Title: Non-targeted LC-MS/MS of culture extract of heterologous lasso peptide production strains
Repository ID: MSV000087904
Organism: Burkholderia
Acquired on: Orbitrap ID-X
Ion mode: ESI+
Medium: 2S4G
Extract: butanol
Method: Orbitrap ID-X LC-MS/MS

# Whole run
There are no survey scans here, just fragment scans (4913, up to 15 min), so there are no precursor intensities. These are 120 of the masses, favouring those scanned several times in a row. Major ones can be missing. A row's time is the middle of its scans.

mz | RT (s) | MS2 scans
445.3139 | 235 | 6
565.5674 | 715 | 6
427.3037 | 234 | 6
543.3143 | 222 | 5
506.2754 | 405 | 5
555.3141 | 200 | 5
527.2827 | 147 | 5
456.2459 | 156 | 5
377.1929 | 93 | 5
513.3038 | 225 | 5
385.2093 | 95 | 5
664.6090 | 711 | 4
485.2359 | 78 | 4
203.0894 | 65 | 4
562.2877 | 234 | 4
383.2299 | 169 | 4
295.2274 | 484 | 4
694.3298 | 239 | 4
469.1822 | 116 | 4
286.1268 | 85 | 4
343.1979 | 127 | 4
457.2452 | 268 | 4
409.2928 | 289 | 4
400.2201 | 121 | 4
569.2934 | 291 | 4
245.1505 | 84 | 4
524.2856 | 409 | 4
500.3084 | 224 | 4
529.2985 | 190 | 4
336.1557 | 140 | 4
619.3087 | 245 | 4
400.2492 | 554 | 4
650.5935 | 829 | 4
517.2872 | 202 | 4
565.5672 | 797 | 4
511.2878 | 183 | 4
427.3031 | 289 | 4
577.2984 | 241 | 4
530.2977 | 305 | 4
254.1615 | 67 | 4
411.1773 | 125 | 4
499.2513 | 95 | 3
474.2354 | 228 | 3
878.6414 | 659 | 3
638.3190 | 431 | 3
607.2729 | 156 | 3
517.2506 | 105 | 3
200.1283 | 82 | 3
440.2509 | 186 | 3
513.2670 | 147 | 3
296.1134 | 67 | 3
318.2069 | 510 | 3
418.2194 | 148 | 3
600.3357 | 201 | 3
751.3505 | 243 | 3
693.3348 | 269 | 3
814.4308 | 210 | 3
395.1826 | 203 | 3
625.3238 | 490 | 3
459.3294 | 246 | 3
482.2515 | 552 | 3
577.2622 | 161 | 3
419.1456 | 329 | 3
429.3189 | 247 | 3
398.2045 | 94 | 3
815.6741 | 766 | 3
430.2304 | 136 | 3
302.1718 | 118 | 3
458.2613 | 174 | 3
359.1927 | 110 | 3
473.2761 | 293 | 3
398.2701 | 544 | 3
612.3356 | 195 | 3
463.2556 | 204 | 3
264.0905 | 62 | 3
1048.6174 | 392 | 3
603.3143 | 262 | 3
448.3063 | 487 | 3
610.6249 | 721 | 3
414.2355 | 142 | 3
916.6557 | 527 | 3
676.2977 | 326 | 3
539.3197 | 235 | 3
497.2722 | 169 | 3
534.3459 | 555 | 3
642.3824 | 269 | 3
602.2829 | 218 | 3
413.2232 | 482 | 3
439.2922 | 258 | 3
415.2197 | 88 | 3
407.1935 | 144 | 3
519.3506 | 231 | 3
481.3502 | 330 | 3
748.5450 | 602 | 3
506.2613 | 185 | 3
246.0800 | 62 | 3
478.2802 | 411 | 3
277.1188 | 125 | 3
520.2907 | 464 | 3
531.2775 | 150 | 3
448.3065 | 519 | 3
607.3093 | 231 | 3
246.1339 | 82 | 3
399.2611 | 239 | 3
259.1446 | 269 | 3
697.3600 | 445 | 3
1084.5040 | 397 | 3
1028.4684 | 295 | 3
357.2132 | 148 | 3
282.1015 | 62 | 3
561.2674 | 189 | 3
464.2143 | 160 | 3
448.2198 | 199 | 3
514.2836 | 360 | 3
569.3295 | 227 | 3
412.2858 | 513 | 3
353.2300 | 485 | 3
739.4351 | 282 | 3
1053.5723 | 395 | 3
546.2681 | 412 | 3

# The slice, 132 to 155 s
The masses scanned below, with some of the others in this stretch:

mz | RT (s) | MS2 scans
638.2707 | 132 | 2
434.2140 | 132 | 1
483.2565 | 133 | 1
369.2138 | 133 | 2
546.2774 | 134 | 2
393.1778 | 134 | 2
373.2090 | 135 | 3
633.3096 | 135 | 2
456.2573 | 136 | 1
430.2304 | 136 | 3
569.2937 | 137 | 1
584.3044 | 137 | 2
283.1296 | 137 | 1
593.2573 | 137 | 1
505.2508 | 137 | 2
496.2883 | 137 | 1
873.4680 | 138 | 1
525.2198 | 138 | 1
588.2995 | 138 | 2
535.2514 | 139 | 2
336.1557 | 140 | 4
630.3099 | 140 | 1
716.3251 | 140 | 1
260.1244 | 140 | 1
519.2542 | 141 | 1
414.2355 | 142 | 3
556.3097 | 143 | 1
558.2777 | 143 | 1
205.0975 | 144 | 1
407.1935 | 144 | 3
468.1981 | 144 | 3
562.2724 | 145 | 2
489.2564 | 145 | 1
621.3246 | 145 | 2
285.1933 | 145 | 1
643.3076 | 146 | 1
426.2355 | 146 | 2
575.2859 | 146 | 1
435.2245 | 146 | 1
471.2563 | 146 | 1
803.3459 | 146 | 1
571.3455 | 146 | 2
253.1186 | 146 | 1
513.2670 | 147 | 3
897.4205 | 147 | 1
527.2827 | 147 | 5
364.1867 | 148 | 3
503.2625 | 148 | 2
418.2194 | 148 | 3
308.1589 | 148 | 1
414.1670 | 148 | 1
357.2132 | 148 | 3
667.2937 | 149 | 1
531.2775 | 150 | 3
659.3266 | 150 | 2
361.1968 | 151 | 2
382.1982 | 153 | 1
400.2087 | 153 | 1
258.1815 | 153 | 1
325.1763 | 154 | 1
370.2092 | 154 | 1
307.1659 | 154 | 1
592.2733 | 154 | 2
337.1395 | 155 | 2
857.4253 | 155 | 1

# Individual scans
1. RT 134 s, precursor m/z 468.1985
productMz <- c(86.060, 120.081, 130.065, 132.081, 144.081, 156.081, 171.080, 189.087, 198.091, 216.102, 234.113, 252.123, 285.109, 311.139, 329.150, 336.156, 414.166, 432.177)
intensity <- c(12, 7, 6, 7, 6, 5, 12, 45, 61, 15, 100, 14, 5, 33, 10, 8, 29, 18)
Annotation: Ion C21H30N3O9+, likely [M+H]+ of C21H29N3O9; structure open.
Peak assignments: 86.060 = C4H8NO+ | 120.081 = C8H10N+ | 130.065 = C9H8N+ | 132.081 = C9H10N+ | 144.081 = C10H10N+ | 156.081 = C11H10N+ | 171.080 = C12H11O+ | 189.087 = C7H13N2O4+ | 198.091 = C13H12NO+ | 216.102 = C13H14NO2+ | 234.113 = C13H16NO3+ | 252.123 = C13H18NO4+ | 285.109 = C12H17N2O6+ | 311.139 = C18H19N2O3+ | 329.150 = C18H21N2O4+ | 336.156 = C16H22N3O5+ | 414.166 = C21H24N3O6+ loss of 3 H2O | 432.177 = C21H26N3O7+ loss of 2 H2O

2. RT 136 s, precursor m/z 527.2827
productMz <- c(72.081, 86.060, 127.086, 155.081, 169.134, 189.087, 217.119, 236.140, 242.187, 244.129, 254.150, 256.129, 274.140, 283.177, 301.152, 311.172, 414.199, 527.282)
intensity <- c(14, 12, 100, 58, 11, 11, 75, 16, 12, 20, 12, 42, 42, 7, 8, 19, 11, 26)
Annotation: Ion C23H39N6O8+, likely [M+H]+ of C23H38N6O8; structure open.
Candidates for C23H38N6O8 [M+H]+, with the chance of each: CC(C)C(NC(=O)C1CCCN1C(=O)CN)C(=O)NCC(=O)N1CCCC1C(=O)NC(C(=O)O)C(C)O (in silico) (11%) | something else (89%)
Peak assignments: 72.081 = C4H10N+ | 86.060 = C4H8NO+ | 127.086 = C6H11N2O+ | 155.081 = C7H11N2O2+ | 169.134 = C9H17N2O+ | 189.087 = C7H13N2O4+ | 217.119 = C9H17N2O4+ | 236.140 = C12H18N3O2+ | 242.187 = C12H24N3O2+ | 244.129 = C10H18N3O4+ | 254.150 = C12H20N3O3+ | 256.129 = C11H18N3O4+ | 274.140 = C11H20N3O5+ | 283.177 = C13H23N4O3+ | 311.172 = C14H23N4O4+ | 414.199 = C17H28N5O7+ | 527.282 = C23H39N6O8+ precursor

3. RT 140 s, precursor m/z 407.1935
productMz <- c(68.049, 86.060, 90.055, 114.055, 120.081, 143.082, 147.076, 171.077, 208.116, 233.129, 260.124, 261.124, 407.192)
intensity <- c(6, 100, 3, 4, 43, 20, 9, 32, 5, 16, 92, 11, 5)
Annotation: Ion C19H27N4O6+, likely [M+H]+ of C19H26N4O6; structure open. Class: Carboxylic acids and derivatives.
Candidates for C19H26N4O6 [M+H]+, with the chance of each: CC(NC(=O)CNC(=O)C1CC(O)CN1C(=O)C(N)Cc1ccccc1)C(=O)O (in silico) (20%) | something else (80%)
Peak assignments: 68.049 = C4H6N+ | 86.060 = C4H8NO+ | 114.055 = C5H8NO2+ | 120.081 = C8H10N+ | 143.082 = C6H11N2O2+ | 147.076 = C5H11N2O3+ | 171.077 = C7H11N2O3+ | 233.129 = C13H17N2O2+ | 260.124 = C10H18N3O5+ | 261.124 = C14H17N2O3+ | 407.192 = C19H27N4O6+ precursor

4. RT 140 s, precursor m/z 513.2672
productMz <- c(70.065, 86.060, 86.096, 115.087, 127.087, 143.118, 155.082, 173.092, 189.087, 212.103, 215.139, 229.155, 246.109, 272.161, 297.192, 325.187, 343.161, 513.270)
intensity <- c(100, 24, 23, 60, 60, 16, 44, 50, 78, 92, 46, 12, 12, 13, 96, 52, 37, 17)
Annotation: Ion C22H37N6O8+, likely [M+H]+ of C22H36N6O8; structure open. This scan alone may not settle the call.
Candidates for C22H36N6O8 [M+H]+, with the chance of each: CC(C)C(NC(=O)C1CCCN1C(=O)CN)C(=O)NCC(=O)N1CCCC1C(=O)NC(CO)C(=O)O (9%) | CC(NC(=O)C1CC(O)CN1C(=O)CNC(=O)C(NC(=O)C1CCCN1C(=O)CN)C(C)C)C(=O)O (in silico) (6%) | something else (85%)
Peak assignments: 70.065 = C4H8N+ | 86.060 = C4H8NO+ | 86.096 = C5H12N+ | 115.087 = C5H11N2O+ | 127.087 = C6H11N2O+ | 143.118 = C7H15N2O+ | 155.082 = C7H11N2O2+ | 173.092 = C7H13N2O3+ | 189.087 = C7H13N2O4+ | 212.103 = C9H14N3O3+ | 215.139 = C10H19N2O3+ | 229.155 = C11H21N2O3+ | 246.109 = C9H16N3O5+ | 272.161 = C12H22N3O4+ | 297.192 = C14H25N4O3+ | 325.187 = C15H25N4O4+ | 343.161 = C14H23N4O6+ | 513.270 = C22H37N6O8+ precursor

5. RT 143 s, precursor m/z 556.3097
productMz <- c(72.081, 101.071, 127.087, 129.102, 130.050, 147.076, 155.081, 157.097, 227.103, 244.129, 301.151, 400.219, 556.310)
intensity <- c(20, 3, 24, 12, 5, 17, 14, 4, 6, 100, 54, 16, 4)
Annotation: Ion C24H42N7O8+, likely [M+H]+ of C24H41N7O8; structure open.
Peak assignments: 72.081 = C4H10N+ | 127.087 = C6H11N2O+ | 129.102 = C6H13N2O+ | 130.050 = C5H8NO3+ | 147.076 = C5H11N2O3+ | 155.081 = C7H11N2O2+ | 157.097 = C7H13N2O2+ | 227.103 = C10H15N2O4+ | 244.129 = C10H18N3O4+ | 301.151 = C12H21N4O5+ | 400.219 = C17H30N5O6+ | 556.310 = C24H42N7O8+ precursor

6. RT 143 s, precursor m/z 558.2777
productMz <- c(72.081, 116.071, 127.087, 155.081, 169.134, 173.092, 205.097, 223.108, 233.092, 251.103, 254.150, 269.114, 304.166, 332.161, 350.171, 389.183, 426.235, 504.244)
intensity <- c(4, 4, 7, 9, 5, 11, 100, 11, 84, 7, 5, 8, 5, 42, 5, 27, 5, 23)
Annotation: Mass differences fit 3 H2O to 504.244. Low-mass fragments fit 173.092 C7H13N2O3+, 169.134 C9H17N2O+, 155.081 C7H11N2O2+, 127.087 C6H11N2O+. Ranked ion formulas (unconfirmed): C24H40N5O10+, score 0.12.

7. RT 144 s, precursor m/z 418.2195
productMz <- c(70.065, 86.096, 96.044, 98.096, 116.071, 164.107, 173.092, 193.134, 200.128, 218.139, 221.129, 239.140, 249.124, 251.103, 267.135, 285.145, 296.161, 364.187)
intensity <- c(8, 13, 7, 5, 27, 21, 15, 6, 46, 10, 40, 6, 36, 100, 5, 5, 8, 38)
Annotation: Mass differences fit 3 H2O to 364.187. Low-mass fragments fit 173.092 C7H13N2O3+, 164.107 C10H14NO+, 116.071 C5H10NO2+, 96.044 C5H6NO+, 86.096 C5H12N+, 70.065 C4H8N+.

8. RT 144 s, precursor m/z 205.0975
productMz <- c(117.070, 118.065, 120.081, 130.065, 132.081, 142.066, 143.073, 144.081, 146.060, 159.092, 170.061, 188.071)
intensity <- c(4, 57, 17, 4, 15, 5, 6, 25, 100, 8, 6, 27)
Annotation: Ion formula C11H13N2O2+; adduct and structure open. Class: Indoles and derivatives. May be an in-source fragment.
Peak assignments: 118.065 = C8H8N+ loss of C3H5NO2 | 120.081 = C8H10N+ loss of C3H3NO2 | 132.081 = C9H10N+ loss of C2H3NO2 | 142.066 = C10H8N+ loss of CH5NO2 | 144.081 = C10H10N+ loss of CH3NO2 | 146.060 = C9H8NO+ loss of C2H5NO | 159.092 = C10H11N2+ loss of CH2O2 | 170.061 = C11H8NO+ loss of H2O + NH3 | 188.071 = C11H10NO2+ loss of NH3

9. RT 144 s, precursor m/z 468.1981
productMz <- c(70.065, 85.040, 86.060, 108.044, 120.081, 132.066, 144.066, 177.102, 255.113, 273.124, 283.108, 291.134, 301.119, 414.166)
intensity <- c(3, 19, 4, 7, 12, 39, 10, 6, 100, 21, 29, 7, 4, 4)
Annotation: Ion C21H30N3O9+, likely [M+H]+ of C21H29N3O9; structure open. This scan alone may not settle the call.
Peak assignments: 85.040 = C3H5N2O+ | 86.060 = C4H8NO+ | 108.044 = C6H6NO+ | 120.081 = C8H10N+ | 132.066 = C5H10NO3+ | 144.066 = C6H10NO3+ | 177.102 = C10H13N2O+ | 255.113 = C15H15N2O2+ | 273.124 = C15H17N2O3+ | 291.134 = C15H19N2O4+

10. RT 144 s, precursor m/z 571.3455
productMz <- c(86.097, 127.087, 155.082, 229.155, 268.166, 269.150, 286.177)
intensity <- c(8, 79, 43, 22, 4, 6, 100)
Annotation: Ion formula C26H47N6O8+; adduct and structure open. Class: Polypeptides.
Peak assignments: 86.097 = C5H12N+ | 127.087 = C6H11N2O+ | 155.082 = C7H11N2O2+ | 229.155 = C11H21N2O3+ | 268.166 = C13H22N3O3+ | 286.177 = C13H24N3O4+

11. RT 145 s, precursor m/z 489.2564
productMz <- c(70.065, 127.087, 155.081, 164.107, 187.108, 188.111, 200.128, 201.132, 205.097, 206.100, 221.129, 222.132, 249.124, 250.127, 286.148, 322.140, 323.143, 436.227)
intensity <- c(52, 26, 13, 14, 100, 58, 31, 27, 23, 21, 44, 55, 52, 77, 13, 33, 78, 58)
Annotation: Ion formula probably C21H37N4O9+. This scan alone may not settle the call.
Peak assignments: 70.065 = C4H8N+ | 127.087 = C6H11N2O+ | 155.081 = C7H11N2O2+ | 164.107 = C10H14NO+ | 187.108 = C8H15N2O3+ | 200.128 = C10H18NO3+ | 205.097 = C11H13N2O2+ | 221.129 = C12H17N2O2+ | 249.124 = C13H17N2O3+ | 322.140 = C17H22O6+•

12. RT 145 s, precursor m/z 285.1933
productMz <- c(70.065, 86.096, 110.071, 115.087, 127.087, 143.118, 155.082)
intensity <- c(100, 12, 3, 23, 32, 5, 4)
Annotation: Ion C13H25N4O3+, likely [M+H]+ of C13H24N4O3; structure open.
Peak assignments: 70.065 = C4H8N+ | 86.096 = C5H12N+ | 115.087 = C5H11N2O+ | 127.087 = C6H11N2O+ | 143.118 = C7H15N2O+ | 155.082 = C7H11N2O2+

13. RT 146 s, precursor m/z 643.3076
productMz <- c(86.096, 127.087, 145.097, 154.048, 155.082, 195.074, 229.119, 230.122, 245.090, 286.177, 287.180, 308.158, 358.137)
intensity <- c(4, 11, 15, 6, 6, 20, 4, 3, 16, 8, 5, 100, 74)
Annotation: Low-mass fragments fit 155.082 C7H11N2O2+, 145.097 C6H13N2O2+, 127.087 C6H11N2O+. Ranked ion formulas (unconfirmed): C30H47N2O13+, score 0.40.

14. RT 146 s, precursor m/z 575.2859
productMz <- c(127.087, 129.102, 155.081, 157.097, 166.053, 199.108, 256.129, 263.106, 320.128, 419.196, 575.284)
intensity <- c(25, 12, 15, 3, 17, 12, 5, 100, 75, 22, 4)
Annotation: Low-mass fragments fit 155.081 C7H11N2O2+, 129.102 C6H13N2O+, 127.087 C6H11N2O+.

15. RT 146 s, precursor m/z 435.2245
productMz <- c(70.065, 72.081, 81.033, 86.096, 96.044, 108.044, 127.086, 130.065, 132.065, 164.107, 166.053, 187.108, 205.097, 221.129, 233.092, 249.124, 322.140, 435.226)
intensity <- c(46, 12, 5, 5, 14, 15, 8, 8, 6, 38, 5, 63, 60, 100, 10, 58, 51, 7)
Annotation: Ion C21H31N4O6+, likely [M+H]+ of C21H30N4O6; structure open. This scan alone may not settle the call.
Peak assignments: 70.065 = C4H8N+ | 72.081 = C4H10N+ | 81.033 = C5H5O+ | 86.096 = C5H12N+ | 96.044 = C5H6NO+ | 108.044 = C6H6NO+ | 127.086 = C6H11N2O+ | 130.065 = C9H8N+ | 132.065 = C5H10NO3+ | 164.107 = C10H14NO+ | 187.108 = C8H15N2O3+ | 205.097 = C11H13N2O2+ | 221.129 = C12H17N2O2+ | 233.092 = C12H13N2O3+ | 249.124 = C13H17N2O3+ | 322.140 = C15H20N3O5+ | 435.226 = C21H31N4O6+ precursor

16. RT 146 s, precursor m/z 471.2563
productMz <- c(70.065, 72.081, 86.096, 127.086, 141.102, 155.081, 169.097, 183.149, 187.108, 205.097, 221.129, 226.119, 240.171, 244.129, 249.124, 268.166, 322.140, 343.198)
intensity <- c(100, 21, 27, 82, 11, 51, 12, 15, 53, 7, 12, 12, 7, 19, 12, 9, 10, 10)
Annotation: Ion C20H35N6O7+, likely [M+H]+ of C20H34N6O7; structure open. Class: Polypeptides.
Peak assignments: 70.065 = C4H8N+ | 72.081 = C4H10N+ | 86.096 = C5H12N+ | 127.086 = C6H11N2O+ | 141.102 = C7H13N2O+ | 155.081 = C7H11N2O2+ | 169.097 = C8H13N2O2+ | 183.149 = C10H19N2O+ | 187.108 = C8H15N2O3+ | 205.097 = C11H13N2O2+ | 221.129 = C12H17N2O2+ | 226.119 = C10H16N3O3+ | 240.171 = C12H22N3O2+ | 244.129 = C10H18N3O4+ | 249.124 = C13H17N2O3+ | 268.166 = C13H22N3O3+ | 322.140 = C15H20N3O5+ | 343.198 = C15H27N4O5+

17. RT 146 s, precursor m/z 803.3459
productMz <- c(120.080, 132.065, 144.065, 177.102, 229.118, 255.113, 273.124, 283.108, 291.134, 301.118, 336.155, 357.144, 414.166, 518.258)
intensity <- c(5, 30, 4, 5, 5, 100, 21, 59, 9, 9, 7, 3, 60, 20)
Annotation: Low-mass fragments fit 132.065 C5H10NO3+, 120.080 C8H10N+.

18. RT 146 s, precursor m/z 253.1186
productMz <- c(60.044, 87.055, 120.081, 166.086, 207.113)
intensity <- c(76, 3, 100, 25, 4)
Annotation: Level 3: C12H16N2O4 | [M+H]+ | Ser-phe or isomer | NC(CO)C(=O)NC(Cc1ccccc1)C(=O)O. Belongs to Organic acids and derivatives / Carboxylic acids and derivatives.
Peak assignments: 60.044 = C2H6NO+ | 87.055 = C3H7N2O+ | 120.081 = C8H10N+ | 166.086 = C9H12NO2+ loss of C3H5NO2 | 207.113 = C11H15N2O2+ loss of CH2O2

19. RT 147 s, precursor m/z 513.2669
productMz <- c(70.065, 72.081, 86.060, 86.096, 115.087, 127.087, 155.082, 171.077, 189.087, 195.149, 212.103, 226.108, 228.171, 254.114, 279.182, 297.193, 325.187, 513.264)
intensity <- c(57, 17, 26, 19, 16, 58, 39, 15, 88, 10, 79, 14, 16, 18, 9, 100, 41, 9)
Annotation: Low-mass fragments fit 171.077 C7H11N2O3+, 155.082 C7H11N2O2+, 127.087 C6H11N2O+, 115.087 C5H11N2O+, 86.096 C5H12N+, 86.060 C4H8NO+, 72.081 C4H10N+, 70.065 C4H8N+. Ranked ion formulas (unconfirmed): C22H37N6O8+, score 0.27.

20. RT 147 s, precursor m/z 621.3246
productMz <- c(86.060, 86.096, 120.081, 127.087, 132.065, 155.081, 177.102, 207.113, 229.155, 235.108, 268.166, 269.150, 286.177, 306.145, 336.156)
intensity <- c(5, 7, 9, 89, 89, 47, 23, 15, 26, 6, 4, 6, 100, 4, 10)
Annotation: Low-mass fragments fit 155.081 C7H11N2O2+, 132.065 C5H10NO3+, 127.087 C6H11N2O+, 120.081 C8H10N+, 86.096 C5H12N+. Ranked ion formulas (unconfirmed): C28H49N2O13+, score 0.11.

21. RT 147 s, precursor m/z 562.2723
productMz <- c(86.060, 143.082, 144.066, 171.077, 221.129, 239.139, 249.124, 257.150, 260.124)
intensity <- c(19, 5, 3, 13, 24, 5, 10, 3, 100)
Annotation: Ion formula C23H40N5O11+; adduct and structure open. Class: Carboxylic acids and derivatives. This scan alone may not settle the call.
Peak assignments: 86.060 = C4H8NO+ | 143.082 = C6H11N2O2+ | 171.077 = C7H11N2O3+ | 221.129 = C12H17N2O2+ | 239.139 = C12H19N2O3+ | 249.124 = C13H17N2O3+ | 260.124 = C10H18N3O5+

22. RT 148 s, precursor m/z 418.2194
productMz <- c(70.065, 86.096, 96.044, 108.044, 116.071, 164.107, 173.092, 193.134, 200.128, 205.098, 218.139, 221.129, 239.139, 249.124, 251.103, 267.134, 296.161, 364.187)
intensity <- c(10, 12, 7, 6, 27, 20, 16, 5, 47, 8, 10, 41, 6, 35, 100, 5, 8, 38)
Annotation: Mass differences fit 3 H2O to 364.187. Low-mass fragments fit 173.092 C7H13N2O3+, 164.107 C10H14NO+, 116.071 C5H10NO2+, 108.044 C6H6NO+, 96.044 C5H6NO+, 86.096 C5H12N+, 70.065 C4H8N+.

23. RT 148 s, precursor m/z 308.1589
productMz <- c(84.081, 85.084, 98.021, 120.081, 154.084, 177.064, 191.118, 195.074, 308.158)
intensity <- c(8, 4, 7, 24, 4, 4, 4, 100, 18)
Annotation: Ion formula probably C13H23N3NaO4+. This spectrum alone may not be enough to confirm it.
Peak assignments: 84.081 = C5H10N+ | 98.021 = C2H5NNaO2+ | 120.081 = C8H10N+ | 195.074 = C7H12N2NaO3+ | 308.158 = C13H23N3NaO4+ precursor

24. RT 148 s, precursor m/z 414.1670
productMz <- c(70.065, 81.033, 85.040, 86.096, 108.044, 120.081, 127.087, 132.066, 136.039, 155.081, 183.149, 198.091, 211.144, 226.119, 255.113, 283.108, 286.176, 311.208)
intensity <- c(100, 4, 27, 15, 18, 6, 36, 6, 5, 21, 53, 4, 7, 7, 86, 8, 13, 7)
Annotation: Low-mass fragments fit 155.081 C7H11N2O2+, 132.066 C5H10NO3+, 127.087 C6H11N2O+, 120.081 C8H10N+, 108.044 C6H6NO+, 86.096 C5H12N+, 85.040 C3H5N2O+, 70.065 C4H8N+. Ranked ion formulas (unconfirmed): C21H24N3O6+, score 0.37.

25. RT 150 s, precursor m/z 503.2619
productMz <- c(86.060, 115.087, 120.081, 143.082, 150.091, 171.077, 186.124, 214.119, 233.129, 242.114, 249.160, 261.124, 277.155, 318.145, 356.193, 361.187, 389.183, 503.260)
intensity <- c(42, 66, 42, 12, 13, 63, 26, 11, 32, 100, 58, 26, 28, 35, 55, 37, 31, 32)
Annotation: Ion C24H35N6O6+, likely [M+H]+ of C24H34N6O6; structure open.
Peak assignments: 86.060 = C4H8NO+ | 115.087 = C5H11N2O+ | 120.081 = C8H10N+ | 143.082 = C6H11N2O2+ | 150.091 = C9H12NO+ | 171.077 = C7H11N2O3+ | 186.124 = C8H16N3O2+ | 214.119 = C9H16N3O3+ | 233.129 = C13H17N2O2+ | 242.114 = C10H16N3O4+ | 249.160 = C14H21N2O2+ | 261.124 = C14H17N2O3+ | 277.155 = C15H21N2O3+ | 318.145 = C16H20N3O4+ | 356.193 = C15H26N5O5+ | 361.187 = C18H25N4O4+ | 389.183 = C19H25N4O5+ | 503.260 = C24H35N6O6+ precursor

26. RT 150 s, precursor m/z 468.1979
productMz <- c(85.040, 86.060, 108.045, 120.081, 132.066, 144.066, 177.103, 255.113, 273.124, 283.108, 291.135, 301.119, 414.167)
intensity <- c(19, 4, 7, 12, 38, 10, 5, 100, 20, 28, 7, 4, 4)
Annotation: Low-mass fragments fit 144.066 C6H10NO3+, 132.066 C5H10NO3+, 120.081 C8H10N+, 108.045 C6H6NO+, 85.040 C3H5N2O+. Ranked ion formulas (unconfirmed): C21H30N3O9+, score 0.34.

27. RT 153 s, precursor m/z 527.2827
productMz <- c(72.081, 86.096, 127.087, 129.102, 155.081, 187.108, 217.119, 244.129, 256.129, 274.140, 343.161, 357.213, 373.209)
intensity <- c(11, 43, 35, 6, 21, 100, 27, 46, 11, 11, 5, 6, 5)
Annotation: Ion formula probably C23H39N6O8+.
Peak assignments: 72.081 = C4H10N+ | 86.096 = C5H12N+ | 127.087 = C6H11N2O+ | 129.102 = C6H13N2O+ | 155.081 = C7H11N2O2+ | 187.108 = C8H15N2O3+ | 217.119 = C9H17N2O4+ | 244.129 = C10H18N3O4+ | 256.129 = C11H18N3O4+ | 274.140 = C11H20N3O5+ | 343.161 = C14H23N4O6+ | 357.213 = C16H29N4O5+ | 373.209 = C16H29N4O6+

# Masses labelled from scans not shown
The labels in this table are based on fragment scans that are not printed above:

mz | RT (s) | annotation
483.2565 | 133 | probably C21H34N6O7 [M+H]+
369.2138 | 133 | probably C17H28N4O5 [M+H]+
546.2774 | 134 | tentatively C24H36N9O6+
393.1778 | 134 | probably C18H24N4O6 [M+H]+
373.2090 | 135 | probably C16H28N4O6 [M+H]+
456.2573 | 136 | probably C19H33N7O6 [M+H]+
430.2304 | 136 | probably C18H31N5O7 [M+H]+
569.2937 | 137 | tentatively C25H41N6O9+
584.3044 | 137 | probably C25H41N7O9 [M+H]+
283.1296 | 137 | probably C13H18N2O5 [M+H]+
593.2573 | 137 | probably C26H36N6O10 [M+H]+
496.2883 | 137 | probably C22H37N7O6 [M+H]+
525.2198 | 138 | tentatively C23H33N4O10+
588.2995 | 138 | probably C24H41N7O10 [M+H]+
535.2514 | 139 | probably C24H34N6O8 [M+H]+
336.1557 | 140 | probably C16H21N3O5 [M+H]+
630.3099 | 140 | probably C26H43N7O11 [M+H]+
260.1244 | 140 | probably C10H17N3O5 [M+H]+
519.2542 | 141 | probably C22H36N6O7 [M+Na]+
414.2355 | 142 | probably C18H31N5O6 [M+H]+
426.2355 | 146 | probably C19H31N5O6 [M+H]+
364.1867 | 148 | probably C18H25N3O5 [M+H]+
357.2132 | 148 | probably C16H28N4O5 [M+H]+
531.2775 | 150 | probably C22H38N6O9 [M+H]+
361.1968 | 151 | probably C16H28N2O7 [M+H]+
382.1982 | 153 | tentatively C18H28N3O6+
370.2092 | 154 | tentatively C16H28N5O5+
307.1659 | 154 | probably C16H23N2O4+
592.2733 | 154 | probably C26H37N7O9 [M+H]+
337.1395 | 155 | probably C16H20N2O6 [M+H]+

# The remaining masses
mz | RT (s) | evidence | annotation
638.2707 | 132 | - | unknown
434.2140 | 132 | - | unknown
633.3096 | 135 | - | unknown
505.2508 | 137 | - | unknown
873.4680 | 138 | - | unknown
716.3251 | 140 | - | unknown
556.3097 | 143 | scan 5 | probably C24H41N7O8 [M+H]+
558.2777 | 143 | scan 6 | unknown
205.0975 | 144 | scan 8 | C11H13N2O2+
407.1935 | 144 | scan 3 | probably C19H26N4O6 [M+H]+
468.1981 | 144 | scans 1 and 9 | probably C21H29N3O9 [M+H]+
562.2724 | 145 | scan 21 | probably C23H40N5O11+
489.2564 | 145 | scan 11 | tentatively C21H37N4O9+
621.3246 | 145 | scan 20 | unknown
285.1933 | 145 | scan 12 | probably C13H24N4O3 [M+H]+
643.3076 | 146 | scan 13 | unknown
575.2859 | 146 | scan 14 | unknown
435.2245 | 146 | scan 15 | probably C21H30N4O6 [M+H]+
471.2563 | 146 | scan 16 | probably C20H34N6O7 [M+H]+
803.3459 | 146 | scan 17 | unknown
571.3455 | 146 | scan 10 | C26H47N6O8+
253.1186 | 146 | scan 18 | tentatively Ser-phe or an isomer, C12H16N2O4 [M+H]+
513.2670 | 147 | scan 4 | probably C22H36N6O8 [M+H]+
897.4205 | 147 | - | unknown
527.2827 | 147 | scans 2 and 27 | probably C23H38N6O8 [M+H]+
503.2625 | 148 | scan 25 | probably C24H34N6O6 [M+H]+
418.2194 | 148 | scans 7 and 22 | unknown
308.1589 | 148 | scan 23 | tentatively C13H23N3NaO4+
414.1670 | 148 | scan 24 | unknown
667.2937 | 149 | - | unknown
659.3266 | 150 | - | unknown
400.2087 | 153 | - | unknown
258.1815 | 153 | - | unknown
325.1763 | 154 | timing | probably [M+H-2H2O]+ of the molecule that gives 361.1968 (C16H28N2O7)
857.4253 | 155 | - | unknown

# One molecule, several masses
- At 151 s, 2 masses probably come from one molecule, C16H28N2O7: 361.1968 [M+H]+ and 325.1763 [M+H-2H2O]+.